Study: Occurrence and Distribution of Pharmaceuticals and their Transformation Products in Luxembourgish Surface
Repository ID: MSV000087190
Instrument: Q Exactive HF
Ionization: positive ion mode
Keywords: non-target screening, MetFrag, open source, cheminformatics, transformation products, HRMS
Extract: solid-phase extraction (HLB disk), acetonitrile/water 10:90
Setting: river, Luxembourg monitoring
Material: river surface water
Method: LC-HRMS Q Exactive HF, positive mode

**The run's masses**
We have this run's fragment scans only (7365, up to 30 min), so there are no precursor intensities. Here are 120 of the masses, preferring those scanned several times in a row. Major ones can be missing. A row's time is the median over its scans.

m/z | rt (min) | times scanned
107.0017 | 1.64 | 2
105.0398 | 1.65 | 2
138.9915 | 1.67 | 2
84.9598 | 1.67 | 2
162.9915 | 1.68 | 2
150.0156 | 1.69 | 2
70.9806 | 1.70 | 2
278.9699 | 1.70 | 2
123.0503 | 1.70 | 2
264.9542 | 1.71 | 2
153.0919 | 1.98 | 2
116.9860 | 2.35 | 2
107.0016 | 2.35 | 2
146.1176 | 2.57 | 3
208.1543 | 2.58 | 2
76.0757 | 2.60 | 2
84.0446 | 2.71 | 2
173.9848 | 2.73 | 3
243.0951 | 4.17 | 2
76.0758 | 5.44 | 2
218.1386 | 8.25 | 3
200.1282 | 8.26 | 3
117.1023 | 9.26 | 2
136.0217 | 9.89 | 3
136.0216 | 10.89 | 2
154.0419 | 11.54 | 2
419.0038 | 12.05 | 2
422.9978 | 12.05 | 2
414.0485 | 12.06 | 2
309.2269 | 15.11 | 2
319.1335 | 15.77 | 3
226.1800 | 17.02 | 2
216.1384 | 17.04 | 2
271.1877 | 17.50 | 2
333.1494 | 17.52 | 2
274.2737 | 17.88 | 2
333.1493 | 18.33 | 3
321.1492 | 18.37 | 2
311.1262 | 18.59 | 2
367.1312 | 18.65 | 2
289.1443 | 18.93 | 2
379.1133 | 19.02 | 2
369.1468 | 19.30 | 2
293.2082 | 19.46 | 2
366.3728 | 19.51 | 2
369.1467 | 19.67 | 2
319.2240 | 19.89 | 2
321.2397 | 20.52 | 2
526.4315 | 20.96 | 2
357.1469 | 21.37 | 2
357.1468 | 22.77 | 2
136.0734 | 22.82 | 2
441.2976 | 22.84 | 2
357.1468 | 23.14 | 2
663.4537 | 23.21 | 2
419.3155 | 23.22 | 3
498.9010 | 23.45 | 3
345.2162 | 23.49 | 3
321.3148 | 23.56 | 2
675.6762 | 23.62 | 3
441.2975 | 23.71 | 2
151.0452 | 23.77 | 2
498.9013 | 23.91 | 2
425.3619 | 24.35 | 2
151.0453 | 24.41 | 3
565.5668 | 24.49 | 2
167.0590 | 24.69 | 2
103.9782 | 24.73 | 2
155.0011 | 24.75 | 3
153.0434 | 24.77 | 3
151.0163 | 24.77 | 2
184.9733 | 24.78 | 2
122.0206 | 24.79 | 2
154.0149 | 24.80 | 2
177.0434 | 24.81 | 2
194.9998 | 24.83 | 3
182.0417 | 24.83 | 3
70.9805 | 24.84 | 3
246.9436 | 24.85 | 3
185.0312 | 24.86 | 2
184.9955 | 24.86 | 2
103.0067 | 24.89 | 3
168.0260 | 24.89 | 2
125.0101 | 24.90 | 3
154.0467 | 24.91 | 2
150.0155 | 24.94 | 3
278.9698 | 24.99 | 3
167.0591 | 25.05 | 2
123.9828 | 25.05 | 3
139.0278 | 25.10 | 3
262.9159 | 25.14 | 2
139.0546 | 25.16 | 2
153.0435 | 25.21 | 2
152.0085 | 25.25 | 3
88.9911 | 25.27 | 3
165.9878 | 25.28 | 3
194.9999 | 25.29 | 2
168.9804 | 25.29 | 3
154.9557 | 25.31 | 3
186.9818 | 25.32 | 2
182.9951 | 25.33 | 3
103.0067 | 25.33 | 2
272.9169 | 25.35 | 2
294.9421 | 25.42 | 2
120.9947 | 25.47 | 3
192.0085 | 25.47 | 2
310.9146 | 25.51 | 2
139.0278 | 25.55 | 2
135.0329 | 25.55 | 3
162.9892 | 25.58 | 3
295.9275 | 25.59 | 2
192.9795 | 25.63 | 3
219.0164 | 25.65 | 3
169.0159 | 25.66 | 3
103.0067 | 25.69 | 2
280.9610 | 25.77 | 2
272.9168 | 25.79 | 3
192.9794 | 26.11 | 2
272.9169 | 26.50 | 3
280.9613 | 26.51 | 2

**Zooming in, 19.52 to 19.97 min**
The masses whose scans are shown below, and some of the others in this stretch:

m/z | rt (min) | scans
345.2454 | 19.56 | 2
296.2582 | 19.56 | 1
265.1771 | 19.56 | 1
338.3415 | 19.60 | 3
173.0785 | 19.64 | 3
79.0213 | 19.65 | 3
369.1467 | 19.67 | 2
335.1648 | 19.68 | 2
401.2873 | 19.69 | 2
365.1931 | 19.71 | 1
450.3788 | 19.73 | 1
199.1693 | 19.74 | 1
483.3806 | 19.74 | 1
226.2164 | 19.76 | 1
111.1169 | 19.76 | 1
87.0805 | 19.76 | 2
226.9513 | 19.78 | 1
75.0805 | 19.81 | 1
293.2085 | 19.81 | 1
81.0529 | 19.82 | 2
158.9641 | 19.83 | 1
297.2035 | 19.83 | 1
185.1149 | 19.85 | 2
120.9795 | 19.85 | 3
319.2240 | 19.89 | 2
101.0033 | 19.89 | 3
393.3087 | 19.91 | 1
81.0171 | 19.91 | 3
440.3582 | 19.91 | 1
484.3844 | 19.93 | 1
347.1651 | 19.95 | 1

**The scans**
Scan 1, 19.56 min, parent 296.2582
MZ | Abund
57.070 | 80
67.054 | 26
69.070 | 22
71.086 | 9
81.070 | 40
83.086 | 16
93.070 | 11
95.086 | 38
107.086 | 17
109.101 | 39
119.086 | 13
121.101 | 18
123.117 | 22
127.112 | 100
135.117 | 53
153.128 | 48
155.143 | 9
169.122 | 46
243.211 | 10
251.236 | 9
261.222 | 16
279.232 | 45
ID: Ion formula C18H34NO2+; adduct and structure open.
Peak assignments:
  279.232 C18H31O2+ (loss of NH3)
  261.222 C18H29O+ (loss of H2O + NH3)
  251.236 C17H31O+ (loss of CH3NO)
  243.211 C18H27+ (loss of 2 H2O + NH3)
  169.122 C10H17O2+
  155.143 C10H19O+
  153.128 C10H17O+
  135.117 C10H15+
  127.112 C8H15O+
  123.117 C9H15+
  121.101 C9H13+
  119.086 C9H11+
  109.101 C8H13+
  107.086 C8H11+
  95.086 C7H11+
  93.070 C7H9+
  83.086 C6H11+
  81.070 C6H9+
  71.086 C5H11+
  69.070 C5H9+
  67.054 C5H7+
  57.070 C4H9+

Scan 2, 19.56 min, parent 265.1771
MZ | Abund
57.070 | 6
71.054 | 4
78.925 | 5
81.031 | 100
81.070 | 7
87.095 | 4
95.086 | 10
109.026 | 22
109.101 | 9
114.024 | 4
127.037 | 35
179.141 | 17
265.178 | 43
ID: Fragments with one fitting formula: 109.101 C8H13+, 95.086 C7H11+, 81.070 C6H9+, 57.070 C4H9+.

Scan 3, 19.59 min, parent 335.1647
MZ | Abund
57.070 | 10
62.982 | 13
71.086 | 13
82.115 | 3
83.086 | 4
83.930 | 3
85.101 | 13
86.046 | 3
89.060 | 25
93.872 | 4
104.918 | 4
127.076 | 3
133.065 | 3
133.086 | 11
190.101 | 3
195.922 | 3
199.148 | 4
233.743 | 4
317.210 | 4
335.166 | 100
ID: Tentatively 4-undecylbenzenesulfonic acid, CCCCCCCCCCCc1ccc(S(=O)(=O)O)cc1 or a related isomer (C17H28O3S, [M+Na]+).
Peak assignments:
  335.166 C17H28NaO3S+ (precursor)
  199.148 C15H19+
  133.065 C9H9O+
  127.076 C7H11O2+
  85.101 C6H13+
  83.086 C6H11+
  71.086 C5H11+
  57.070 C4H9+

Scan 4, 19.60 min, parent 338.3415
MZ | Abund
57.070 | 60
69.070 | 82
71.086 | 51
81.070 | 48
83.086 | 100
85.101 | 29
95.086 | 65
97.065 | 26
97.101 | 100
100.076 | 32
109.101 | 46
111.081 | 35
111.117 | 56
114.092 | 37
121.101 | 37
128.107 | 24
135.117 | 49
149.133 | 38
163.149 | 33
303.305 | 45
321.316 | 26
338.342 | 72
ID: Likely formula C22H43NO ([M+H]+, ion C22H44NO+). Class: Fatty Acyls.
Peak assignments:
  338.342 C22H44NO+ (precursor)
  321.316 C22H41O+ (loss of NH3)
  303.305 C22H39+ (loss of H2O + NH3)
  163.149 C12H19+
  149.133 C11H17+
  135.117 C10H15+
  128.107 C7H14NO+
  121.101 C9H13+
  114.092 C6H12NO+
  111.117 C8H15+
  111.081 C7H11O+
  109.101 C8H13+
  100.076 C5H10NO+
  97.101 C7H13+
  97.065 C6H9O+
  95.086 C7H11+
  85.101 C6H13+
  83.086 C6H11+
  81.070 C6H9+
  71.086 C5H11+
  69.070 C5H9+
  57.070 C4H9+

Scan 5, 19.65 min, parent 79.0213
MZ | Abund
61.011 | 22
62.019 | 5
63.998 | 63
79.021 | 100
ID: Best structure, with high confidence: Dimethyl sulfoxide, C[S+](C)[O-] (C2H6OS, [M+H]+).
Ranked candidates for C2H6OS [M+H]+:
  Dimethyl sulfoxide, C[S+](C)[O-]: 0.90
  other: 0.10
Peak assignments:
  79.021 C2H7OS+ (precursor)
  61.011 C2H5S+ (loss of H2O)

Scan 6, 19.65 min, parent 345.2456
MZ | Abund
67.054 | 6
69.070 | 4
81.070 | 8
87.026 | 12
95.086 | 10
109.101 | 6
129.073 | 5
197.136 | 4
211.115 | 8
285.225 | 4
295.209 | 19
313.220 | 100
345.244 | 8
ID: Neutral losses: CH4O to 313.220. Fragments with one fitting formula: 109.101 C8H13+, 95.086 C7H11+, 81.070 C6H9+, 67.054 C5H7+. Tentative formulas, best first: C19H37O3S+ 0.36.

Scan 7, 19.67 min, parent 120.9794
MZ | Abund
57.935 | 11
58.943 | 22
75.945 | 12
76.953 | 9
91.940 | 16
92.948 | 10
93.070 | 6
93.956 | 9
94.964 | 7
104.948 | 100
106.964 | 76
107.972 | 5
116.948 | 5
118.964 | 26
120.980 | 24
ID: Likely inorganic or metal-containing ion.

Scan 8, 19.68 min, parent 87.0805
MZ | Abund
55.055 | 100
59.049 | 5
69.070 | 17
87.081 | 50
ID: Likely formula C5H10O ([M+H]+, ion C5H11O+). Class: Organooxygen compounds.
Ranked candidates for C5H10O [M+H]+:
  Pentanal, CCCCC=O: 0.06
  2-Pentanone, CCCC(C)=O: 0.05
  Isovaleraldehyde, CC(C)CC=O: 0.05
  other: 0.84
Peak assignments:
  87.081 C5H11O+ (precursor)
  69.070 C5H9+ (loss of H2O)
  59.049 C3H7O+ (loss of C2H4)
  55.055 C4H7+ (loss of CH4O)

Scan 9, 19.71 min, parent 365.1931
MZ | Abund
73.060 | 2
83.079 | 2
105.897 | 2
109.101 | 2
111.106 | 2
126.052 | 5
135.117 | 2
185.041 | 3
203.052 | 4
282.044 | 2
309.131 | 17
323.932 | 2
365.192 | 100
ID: Tentative composition C18H30NaO6+.
Ranked candidates for C18H30O6 [M+Na]+:
  tributyl (Z)-prop-1-ene-1,2,3-tricarboxylate, CCCCOC(=O)C=C(CC(=O)OCCCC)C(=O)OCCCC: 0.13
  tris(2-methylpropyl) (E)-prop-1-ene-1,2,3-tricarboxylate, CC(C)COC(=O)C=C(CC(=O)OCC(C)C)C(=O)OCC(C)C: 0.07
  other: 0.80
Peak assignments:
  365.192 C18H30NaO6+ (precursor)
  309.131 C14H22NaO6+ (loss of C4H8)
  203.052 C6H12NaO6+
  185.041 C6H10NaO5+
  135.117 C10H15+
  109.101 C8H13+

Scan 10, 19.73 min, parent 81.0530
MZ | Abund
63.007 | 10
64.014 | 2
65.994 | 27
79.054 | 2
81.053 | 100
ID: Tentative composition C5H6N+. What was isolated is the M+1 isotope of that ion.

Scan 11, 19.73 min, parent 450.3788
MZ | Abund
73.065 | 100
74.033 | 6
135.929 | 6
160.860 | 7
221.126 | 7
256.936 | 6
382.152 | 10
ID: Tentative composition C24H52NO6+.
Peak assignments:
  73.065 C4H9O+

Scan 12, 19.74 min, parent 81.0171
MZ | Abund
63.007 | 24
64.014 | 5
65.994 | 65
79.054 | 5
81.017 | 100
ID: Neutral losses: H2O to 63.007.

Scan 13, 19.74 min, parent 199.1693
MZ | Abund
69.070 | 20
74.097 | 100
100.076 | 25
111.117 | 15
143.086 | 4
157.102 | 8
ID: Ion formula C12H23O2+; adduct and structure open.

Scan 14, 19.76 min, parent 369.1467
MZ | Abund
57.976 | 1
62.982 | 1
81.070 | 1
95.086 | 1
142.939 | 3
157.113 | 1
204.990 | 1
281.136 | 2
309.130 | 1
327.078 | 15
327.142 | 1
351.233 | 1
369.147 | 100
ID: Fragments with one fitting formula: 95.086 C7H11+, 81.070 C6H9+.

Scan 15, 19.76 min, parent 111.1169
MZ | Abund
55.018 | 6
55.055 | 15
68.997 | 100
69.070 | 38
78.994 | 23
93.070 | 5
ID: Ion formula C8H15+; adduct and structure open. Possibly formed in the source.

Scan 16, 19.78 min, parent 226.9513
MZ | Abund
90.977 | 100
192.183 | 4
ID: Likely salt cluster ion.

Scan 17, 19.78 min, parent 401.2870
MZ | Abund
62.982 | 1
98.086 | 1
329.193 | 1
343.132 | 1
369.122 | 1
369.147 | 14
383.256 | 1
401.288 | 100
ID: Ion formula C20H42NaO6+; adduct and structure open. Another ion of the same compound would help confirm this.

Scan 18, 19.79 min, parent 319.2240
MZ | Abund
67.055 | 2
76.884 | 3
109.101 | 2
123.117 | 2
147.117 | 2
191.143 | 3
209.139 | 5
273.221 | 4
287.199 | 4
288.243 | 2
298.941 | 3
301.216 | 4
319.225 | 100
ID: Tentative composition C18H32NaO3+. A better scan would help confirm this.

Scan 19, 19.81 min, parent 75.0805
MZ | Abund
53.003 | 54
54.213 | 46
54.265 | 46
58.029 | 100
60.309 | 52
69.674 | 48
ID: Likely formula C4H10O ([M+H]+, ion C4H11O+).

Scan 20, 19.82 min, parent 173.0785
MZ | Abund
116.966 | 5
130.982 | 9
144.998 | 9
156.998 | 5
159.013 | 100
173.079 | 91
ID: Tentative composition C6H14NaO4+. Another ion of the same compound would help confirm this.

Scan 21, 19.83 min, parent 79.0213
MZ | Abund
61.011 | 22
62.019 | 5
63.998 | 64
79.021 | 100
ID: Best structure, with high confidence: Dimethyl sulfoxide, C[S+](C)[O-] (C2H6OS, [M+H]+).
Ranked candidates for C2H6OS [M+H]+:
  Dimethyl sulfoxide, C[S+](C)[O-]: 0.90
  other: 0.10
Peak assignments:
  79.021 C2H7OS+ (precursor)
  61.011 C2H5S+ (loss of H2O)

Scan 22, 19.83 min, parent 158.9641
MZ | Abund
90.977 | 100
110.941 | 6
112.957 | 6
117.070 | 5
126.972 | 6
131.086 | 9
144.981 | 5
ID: Likely salt cluster ion.

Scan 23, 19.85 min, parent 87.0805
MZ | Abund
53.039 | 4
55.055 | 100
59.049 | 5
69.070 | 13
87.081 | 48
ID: Likely formula C5H10O ([M+H]+, ion C5H11O+). Class: Organooxygen compounds.
Ranked candidates for C5H10O [M+H]+:
  Pentanal, CCCCC=O: 0.06
  2-Pentanone, CCCC(C)=O: 0.05
  Isovaleraldehyde, CC(C)CC=O: 0.05
  other: 0.84
Peak assignments:
  87.081 C5H11O+ (precursor)
  69.070 C5H9+ (loss of H2O)
  59.049 C3H7O+ (loss of C2H4)
  55.055 C4H7+ (loss of CH4O)
  53.039 C4H5+

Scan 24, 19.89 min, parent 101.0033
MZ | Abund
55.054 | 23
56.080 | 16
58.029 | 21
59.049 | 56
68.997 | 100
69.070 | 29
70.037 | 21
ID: Ion formula C2H6NaOS+; adduct and structure open. Another ion of the same compound would help confirm this.

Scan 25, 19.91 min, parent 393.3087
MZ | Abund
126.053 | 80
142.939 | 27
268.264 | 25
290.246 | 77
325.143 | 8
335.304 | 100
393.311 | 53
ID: Likely Myristamidopropyl betaine, CCCCCCCCCCCCCC(=O)NCCC[N+](C)(C)CC(=O)[O-] or a close isomer (C21H42N2O3, [M+Na]+).
Peak assignments:
  393.311 C21H42N2NaO3+ (precursor)
  335.304 C19H40N2NaO+ (loss of C2H2O2)
  290.246 C17H33NNaO+
  268.264 C17H34NO+
  126.053 C4H9NNaO2+

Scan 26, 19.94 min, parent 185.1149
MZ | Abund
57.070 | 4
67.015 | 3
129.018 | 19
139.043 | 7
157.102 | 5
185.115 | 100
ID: Fragments with one fitting formula: 57.070 C4H9+.

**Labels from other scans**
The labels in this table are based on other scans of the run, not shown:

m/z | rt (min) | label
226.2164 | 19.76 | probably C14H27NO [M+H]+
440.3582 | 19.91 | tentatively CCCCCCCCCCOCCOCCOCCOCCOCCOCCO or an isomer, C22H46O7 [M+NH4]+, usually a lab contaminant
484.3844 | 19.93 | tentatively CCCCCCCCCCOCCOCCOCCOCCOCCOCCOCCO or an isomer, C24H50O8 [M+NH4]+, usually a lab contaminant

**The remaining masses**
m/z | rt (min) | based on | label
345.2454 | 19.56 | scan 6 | unlabelled
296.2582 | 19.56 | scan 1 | C18H34NO2+
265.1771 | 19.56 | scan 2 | unlabelled
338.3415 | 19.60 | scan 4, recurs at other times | probably C22H43NO [M+H]+ (perhaps background, or a peak's tail)
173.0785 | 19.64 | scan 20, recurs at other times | tentatively C6H14NaO4+ (perhaps background, or a peak's tail)
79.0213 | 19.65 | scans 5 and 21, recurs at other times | Dimethyl sulfoxide, C2H6OS [M+H]+, usually a lab contaminant (perhaps background, or a peak's tail)
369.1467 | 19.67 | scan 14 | unlabelled
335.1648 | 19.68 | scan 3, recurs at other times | tentatively 4-undecylbenzenesulfonic acid or an isomer, C17H28O3S [M+Na]+, usually a lab contaminant (perhaps background, or a peak's tail)
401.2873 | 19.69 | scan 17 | probably C20H42NaO6+
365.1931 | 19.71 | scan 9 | tentatively C18H30NaO6+
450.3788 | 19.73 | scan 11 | tentatively C24H52NO6+
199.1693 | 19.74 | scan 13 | probably C12H23O2+
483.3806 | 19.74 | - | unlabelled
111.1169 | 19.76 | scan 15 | probably C8H15+
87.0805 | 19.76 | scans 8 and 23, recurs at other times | probably C5H10O [M+H]+ (perhaps background, or a peak's tail)
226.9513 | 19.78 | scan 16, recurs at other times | probably a salt cluster ion (perhaps background, or a peak's tail)
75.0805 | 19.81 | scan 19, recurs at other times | probably C4H10O [M+H]+ (perhaps background, or a peak's tail)
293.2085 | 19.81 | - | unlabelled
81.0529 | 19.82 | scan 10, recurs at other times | perhaps an isotope peak of C5H6N+ (perhaps background, or a peak's tail)
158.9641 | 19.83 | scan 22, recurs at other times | probably a salt cluster ion (perhaps background, or a peak's tail)
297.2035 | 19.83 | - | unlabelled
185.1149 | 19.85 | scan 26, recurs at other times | unlabelled (perhaps background, or a peak's tail)
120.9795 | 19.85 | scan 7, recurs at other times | probably an inorganic or metal-containing ion (perhaps background, or a peak's tail)
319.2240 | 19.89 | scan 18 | tentatively C18H32NaO3+
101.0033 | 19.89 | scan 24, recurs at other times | probably C2H6NaOS+ (perhaps background, or a peak's tail)
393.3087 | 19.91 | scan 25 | likely Myristamidopropyl betaine or an isomer, C21H42N2O3 [M+Na]+, usually a lab contaminant
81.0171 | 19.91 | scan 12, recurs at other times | unlabelled (perhaps background, or a peak's tail)
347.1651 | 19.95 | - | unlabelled